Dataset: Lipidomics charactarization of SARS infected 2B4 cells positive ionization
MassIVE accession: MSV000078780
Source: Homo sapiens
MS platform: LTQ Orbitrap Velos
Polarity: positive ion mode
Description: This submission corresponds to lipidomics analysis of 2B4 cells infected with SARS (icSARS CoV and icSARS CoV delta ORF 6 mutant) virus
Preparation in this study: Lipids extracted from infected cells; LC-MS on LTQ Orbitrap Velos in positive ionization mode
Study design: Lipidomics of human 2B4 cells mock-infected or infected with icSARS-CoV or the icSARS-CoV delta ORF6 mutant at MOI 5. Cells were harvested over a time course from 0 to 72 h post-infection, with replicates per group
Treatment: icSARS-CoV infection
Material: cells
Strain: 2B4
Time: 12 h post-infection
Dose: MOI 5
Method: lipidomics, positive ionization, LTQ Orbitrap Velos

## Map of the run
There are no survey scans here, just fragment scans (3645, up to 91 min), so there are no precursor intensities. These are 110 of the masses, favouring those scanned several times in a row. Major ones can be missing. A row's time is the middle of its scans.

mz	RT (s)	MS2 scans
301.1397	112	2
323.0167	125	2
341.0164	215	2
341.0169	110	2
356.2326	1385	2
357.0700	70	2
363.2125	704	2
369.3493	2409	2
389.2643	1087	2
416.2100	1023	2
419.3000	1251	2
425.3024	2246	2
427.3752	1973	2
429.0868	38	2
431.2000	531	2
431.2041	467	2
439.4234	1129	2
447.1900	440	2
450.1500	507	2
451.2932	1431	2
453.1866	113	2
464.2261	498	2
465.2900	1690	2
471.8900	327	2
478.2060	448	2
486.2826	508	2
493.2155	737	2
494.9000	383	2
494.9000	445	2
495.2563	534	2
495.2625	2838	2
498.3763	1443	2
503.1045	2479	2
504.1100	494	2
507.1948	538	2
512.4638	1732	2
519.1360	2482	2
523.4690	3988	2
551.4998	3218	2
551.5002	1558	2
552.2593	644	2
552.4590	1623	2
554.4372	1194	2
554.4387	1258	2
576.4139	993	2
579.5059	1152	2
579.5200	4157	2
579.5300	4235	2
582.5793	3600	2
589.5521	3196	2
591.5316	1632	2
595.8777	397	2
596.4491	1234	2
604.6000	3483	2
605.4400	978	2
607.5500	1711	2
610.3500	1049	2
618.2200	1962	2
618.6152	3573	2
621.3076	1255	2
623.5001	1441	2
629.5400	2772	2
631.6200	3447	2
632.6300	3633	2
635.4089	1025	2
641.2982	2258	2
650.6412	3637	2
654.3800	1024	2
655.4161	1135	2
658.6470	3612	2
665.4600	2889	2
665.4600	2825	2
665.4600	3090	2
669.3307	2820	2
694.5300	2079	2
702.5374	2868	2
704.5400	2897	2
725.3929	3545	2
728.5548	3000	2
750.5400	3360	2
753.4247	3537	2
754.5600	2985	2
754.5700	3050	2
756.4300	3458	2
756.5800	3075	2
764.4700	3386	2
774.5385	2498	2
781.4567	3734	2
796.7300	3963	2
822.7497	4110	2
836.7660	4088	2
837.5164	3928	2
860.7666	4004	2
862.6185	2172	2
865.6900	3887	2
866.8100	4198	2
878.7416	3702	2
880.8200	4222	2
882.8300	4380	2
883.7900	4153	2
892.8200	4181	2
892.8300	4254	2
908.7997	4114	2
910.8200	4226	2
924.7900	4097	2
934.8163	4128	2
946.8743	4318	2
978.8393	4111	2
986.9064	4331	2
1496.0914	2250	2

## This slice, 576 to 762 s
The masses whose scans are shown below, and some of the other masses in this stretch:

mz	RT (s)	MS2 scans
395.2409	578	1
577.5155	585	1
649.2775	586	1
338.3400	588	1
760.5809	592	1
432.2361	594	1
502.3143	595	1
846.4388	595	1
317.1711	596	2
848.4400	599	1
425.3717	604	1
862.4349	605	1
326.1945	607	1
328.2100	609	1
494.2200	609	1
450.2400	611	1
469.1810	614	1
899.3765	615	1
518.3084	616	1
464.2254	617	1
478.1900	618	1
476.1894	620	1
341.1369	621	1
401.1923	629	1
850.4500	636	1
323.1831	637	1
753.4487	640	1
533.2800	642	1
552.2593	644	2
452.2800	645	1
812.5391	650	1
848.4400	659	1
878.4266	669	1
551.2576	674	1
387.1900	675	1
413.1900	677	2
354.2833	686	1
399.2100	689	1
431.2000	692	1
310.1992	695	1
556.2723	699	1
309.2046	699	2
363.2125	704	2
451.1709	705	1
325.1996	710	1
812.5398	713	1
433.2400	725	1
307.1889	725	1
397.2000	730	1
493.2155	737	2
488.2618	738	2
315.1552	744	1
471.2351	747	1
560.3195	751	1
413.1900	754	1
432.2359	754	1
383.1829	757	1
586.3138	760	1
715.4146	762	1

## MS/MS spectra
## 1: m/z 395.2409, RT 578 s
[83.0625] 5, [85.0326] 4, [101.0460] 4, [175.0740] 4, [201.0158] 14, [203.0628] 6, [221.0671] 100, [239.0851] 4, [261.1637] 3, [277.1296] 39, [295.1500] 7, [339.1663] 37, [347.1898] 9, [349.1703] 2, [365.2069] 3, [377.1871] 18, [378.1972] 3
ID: Best ion formula, uncertain: C22H35O6+. This ion alone may not settle the call. Much of the strong signal is not assigned to this ion.

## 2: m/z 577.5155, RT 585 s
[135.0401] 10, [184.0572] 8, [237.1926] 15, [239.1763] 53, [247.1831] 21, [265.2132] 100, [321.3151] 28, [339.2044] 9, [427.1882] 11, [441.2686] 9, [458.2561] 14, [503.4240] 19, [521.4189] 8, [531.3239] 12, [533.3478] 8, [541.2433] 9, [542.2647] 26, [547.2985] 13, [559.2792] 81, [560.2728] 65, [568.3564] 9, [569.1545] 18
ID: Composition C37H69O4+; not identified further. This scan alone may not settle the call. Much of the strong signal is not assigned to this ion.

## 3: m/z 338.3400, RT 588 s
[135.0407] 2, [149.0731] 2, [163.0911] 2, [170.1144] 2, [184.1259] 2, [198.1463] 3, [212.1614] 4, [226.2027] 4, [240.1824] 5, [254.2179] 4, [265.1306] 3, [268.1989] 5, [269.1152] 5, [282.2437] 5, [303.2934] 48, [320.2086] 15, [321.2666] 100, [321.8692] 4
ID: Composition C22H44NO+; not identified further. This scan alone may not settle the call. Much of the strong signal is not assigned to this ion.

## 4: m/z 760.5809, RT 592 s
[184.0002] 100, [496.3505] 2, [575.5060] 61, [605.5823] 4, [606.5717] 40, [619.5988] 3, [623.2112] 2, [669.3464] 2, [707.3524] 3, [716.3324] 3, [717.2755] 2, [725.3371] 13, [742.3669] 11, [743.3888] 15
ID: Composition C42H83NO8P+; not identified further. Estimated probability 0.96. Likely class: Glycerophospholipids.
Peak formulas, by exact mass:
  184.0002 C3H7NO6P+

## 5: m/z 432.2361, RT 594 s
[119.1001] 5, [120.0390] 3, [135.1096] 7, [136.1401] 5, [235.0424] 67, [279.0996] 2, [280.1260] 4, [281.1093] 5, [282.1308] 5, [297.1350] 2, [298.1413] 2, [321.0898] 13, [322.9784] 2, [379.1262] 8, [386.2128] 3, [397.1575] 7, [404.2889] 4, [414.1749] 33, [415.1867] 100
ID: Best ion formula, uncertain: C24H34NO6+. This scan alone may not settle the call. Much of the strong signal is not assigned to this ion.

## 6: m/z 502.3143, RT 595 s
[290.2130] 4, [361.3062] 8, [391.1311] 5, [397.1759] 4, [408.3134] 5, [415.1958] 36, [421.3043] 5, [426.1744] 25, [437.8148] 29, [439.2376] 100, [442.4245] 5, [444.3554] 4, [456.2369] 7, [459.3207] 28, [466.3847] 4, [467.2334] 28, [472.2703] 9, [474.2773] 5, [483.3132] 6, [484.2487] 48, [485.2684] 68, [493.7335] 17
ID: Composition C29H44NO6+; not identified further. This scan alone may not settle the call. Much of the strong signal is not assigned to this ion.

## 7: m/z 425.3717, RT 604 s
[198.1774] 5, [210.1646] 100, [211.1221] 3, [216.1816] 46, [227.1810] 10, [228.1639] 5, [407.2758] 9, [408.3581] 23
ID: Best ion formula, uncertain: C25H49N2O3+. This scan alone may not settle the call. Much of the strong signal is not assigned to this ion.

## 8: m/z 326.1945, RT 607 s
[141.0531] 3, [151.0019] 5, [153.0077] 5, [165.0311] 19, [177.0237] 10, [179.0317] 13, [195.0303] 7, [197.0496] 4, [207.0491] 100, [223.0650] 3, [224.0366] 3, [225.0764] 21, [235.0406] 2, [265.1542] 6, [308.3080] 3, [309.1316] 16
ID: Composition C17H28NO5+; not identified further. This scan alone may not settle the call. Much of the strong signal is not assigned to this ion.

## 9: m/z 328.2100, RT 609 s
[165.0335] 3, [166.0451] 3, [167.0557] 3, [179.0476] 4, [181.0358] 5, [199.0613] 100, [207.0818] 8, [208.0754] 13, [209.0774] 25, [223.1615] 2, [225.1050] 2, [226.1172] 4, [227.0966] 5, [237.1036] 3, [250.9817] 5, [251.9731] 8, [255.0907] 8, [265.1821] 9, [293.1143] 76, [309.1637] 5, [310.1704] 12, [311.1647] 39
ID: Best ion formula, uncertain: C17H30NO5+. This scan alone may not settle the call. Much of the strong signal is not assigned to this ion.

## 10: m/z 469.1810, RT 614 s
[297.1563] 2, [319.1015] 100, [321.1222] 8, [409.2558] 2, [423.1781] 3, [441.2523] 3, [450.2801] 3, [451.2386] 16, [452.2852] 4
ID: Best ion formula, uncertain: C24H30NaO8+. This scan alone may not settle the call. Much of the strong signal is not assigned to this ion.

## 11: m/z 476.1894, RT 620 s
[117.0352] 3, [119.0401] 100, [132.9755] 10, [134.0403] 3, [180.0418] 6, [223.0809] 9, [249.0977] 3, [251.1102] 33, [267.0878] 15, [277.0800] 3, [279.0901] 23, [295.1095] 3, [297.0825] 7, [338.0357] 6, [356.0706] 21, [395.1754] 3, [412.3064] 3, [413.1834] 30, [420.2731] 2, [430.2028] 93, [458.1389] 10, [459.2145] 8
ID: Best ion formula, uncertain: C24H30NO9+. This scan alone may not settle the call.

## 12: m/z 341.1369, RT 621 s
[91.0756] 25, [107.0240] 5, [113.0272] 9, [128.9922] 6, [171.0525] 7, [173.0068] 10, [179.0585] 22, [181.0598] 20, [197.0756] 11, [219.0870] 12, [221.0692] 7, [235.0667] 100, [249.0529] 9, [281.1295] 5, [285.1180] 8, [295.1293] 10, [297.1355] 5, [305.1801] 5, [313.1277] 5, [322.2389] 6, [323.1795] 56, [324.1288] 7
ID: Best ion formula, uncertain: C20H21O5+. This scan alone may not settle the call. Much of the strong signal is not assigned to this ion.

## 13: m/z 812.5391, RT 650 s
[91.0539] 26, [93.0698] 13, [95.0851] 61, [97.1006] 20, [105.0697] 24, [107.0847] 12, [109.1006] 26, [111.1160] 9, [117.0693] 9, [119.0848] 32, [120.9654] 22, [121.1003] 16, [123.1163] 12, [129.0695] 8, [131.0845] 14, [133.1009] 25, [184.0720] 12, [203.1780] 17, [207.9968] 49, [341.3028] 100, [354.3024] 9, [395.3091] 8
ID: C44H78NO10P, seen as [M+H]+: PS 38:4. Class: phosphatidylserine.
Peak formulas, by exact mass:
  341.3028 C21H41O3+
  203.1780 C15H23+
  184.0720 C5H15NO4P+
  133.1009 C10H13+
  131.0845 C10H11+
  129.0695 C10H9+
  123.1163 C9H15+
  121.1003 C9H13+
  119.0848 C9H11+
  117.0693 C9H9+
  111.1160 C8H15+
  109.1006 C8H13+
  107.0847 C8H11+
  105.0697 C8H9+
  97.1006 C7H13+
  95.0851 C7H11+
  93.0698 C7H9+
  91.0539 C7H7+

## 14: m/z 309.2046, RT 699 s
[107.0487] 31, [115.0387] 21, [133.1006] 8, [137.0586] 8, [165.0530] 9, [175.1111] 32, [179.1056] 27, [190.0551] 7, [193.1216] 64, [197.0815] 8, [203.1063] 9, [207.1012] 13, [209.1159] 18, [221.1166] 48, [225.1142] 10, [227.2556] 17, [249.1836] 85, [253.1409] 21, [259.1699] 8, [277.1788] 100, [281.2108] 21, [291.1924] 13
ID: Composition C18H29O4+; not identified further. Estimated probability 0.93.
Peak formulas, by exact mass:
  281.2108 C17H29O3+ loss of CO
  277.1788 C17H25O3+ loss of CH4O
  249.1836 C16H25O2+ loss of C2H4O2
  221.1166 C13H17O3+ loss of C5H12O
  209.1159 C12H17O3+
  207.1012 C12H15O3+
  193.1216 C12H17O2+
  179.1056 C11H15O2+
  175.1111 C12H15O+
  165.0530 C9H9O3+
  137.0586 C8H9O2+
  133.1006 C10H13+
  115.0387 C5H7O3+
  107.0487 C7H7O+

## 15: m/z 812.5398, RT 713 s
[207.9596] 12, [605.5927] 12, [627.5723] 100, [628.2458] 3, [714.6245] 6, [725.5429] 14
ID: Best ion formula, uncertain: C44H79NO10P+. This scan alone may not settle the call.

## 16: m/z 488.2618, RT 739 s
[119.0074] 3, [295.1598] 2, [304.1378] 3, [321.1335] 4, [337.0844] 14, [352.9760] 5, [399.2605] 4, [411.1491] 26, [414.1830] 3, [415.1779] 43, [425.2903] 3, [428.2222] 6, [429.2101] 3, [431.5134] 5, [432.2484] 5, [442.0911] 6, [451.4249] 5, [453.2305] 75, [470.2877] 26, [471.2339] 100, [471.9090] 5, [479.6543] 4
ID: Best ion formula, uncertain: C27H38NO7+.

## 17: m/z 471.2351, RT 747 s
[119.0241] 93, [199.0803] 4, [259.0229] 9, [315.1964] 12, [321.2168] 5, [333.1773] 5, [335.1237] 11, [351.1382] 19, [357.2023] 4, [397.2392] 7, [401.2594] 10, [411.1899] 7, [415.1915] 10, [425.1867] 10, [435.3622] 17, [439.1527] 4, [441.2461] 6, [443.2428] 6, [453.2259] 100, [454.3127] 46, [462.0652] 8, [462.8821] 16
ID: Best ion formula, uncertain: C27H35O7+. Much of the strong signal is not assigned to this ion.

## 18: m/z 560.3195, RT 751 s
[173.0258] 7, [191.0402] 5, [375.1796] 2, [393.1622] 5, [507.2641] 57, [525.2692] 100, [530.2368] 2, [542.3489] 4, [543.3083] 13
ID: Best ion formula, uncertain: C31H46NO8+. This scan alone may not settle the call.

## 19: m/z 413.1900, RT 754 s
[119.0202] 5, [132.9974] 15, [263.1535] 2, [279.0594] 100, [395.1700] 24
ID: Best ion formula, uncertain: C22H30NaO6+. This scan alone may not settle the call. Much of the strong signal is not assigned to this ion.

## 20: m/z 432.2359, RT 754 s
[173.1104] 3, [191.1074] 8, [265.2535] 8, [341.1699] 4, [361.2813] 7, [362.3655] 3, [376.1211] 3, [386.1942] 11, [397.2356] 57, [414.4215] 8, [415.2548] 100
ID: Composition C24H34NO6+; not identified further. This scan alone may not settle the call. Much of the strong signal is not assigned to this ion.

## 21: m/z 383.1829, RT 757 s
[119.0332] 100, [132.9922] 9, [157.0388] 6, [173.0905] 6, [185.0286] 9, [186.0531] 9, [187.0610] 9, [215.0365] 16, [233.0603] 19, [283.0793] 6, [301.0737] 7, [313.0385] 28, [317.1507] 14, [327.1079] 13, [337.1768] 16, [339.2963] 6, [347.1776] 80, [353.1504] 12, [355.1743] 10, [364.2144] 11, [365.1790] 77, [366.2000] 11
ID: C23H27O5+; most likely C23H26O5 as [M+H]+. No structure assigned. Much of the strong signal is not assigned to this ion.

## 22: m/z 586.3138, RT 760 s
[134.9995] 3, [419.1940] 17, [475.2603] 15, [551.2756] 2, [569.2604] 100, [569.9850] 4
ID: Composition C36H44NO6+; not identified further. This scan alone may not settle the call. Much of the strong signal is not assigned to this ion.

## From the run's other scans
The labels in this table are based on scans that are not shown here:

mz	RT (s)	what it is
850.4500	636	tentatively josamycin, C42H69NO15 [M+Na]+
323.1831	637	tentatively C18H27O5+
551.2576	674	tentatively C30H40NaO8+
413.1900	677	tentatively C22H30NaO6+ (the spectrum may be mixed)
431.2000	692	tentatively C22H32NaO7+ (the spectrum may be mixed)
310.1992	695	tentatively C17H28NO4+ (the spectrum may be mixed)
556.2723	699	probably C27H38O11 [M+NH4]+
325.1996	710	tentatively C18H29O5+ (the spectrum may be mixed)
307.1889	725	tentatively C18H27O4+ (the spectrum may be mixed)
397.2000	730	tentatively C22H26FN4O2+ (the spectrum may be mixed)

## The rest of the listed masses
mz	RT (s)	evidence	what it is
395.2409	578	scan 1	tentatively C22H35O6+ (the spectrum may be mixed)
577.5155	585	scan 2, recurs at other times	probably C37H69O4+ (the spectrum may be mixed) (perhaps background, or a peak's tail)
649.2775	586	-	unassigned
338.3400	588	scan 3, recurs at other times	probably C22H44NO+ (the spectrum may be mixed) (perhaps background, or a peak's tail)
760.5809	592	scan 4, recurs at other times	C42H83NO8P+ (perhaps background, or a peak's tail)
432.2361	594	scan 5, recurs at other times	tentatively C24H34NO6+ (the spectrum may be mixed) (perhaps background, or a peak's tail)
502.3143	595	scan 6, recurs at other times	probably C29H44NO6+ (the spectrum may be mixed) (perhaps background, or a peak's tail)
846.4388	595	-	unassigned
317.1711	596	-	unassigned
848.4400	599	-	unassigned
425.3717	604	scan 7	tentatively C25H49N2O3+ (the spectrum may be mixed)
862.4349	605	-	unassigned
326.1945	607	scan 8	probably C17H28NO5+ (the spectrum may be mixed)
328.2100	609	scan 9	tentatively C17H30NO5+ (the spectrum may be mixed)
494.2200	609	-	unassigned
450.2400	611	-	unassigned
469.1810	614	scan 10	tentatively C24H30NaO8+ (the spectrum may be mixed)
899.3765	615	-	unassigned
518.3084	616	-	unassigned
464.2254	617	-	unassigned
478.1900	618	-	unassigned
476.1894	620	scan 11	tentatively C24H30NO9+
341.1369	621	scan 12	tentatively C20H21O5+ (the spectrum may be mixed)
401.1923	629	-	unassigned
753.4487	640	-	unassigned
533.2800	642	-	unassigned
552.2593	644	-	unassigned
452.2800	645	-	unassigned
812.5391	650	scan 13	putatively PS 38:4, C44H78NO10P [M+H]+
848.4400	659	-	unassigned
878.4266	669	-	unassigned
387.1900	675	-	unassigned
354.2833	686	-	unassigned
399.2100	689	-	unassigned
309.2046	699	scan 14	C18H29O4+
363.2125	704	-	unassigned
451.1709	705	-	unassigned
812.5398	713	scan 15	tentatively C44H79NO10P+
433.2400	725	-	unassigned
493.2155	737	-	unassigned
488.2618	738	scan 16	tentatively C27H38NO7+
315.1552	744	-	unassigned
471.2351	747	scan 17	tentatively C27H35O7+ (the spectrum may be mixed)
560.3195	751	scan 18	tentatively C31H46NO8+
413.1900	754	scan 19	tentatively C22H30NaO6+ (the spectrum may be mixed)
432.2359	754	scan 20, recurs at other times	probably C24H34NO6+ (the spectrum may be mixed) (perhaps background, or a peak's tail)
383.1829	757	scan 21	probably C23H26O5 [M+H]+ (the spectrum may be mixed)
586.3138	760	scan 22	probably C36H44NO6+ (the spectrum may be mixed)
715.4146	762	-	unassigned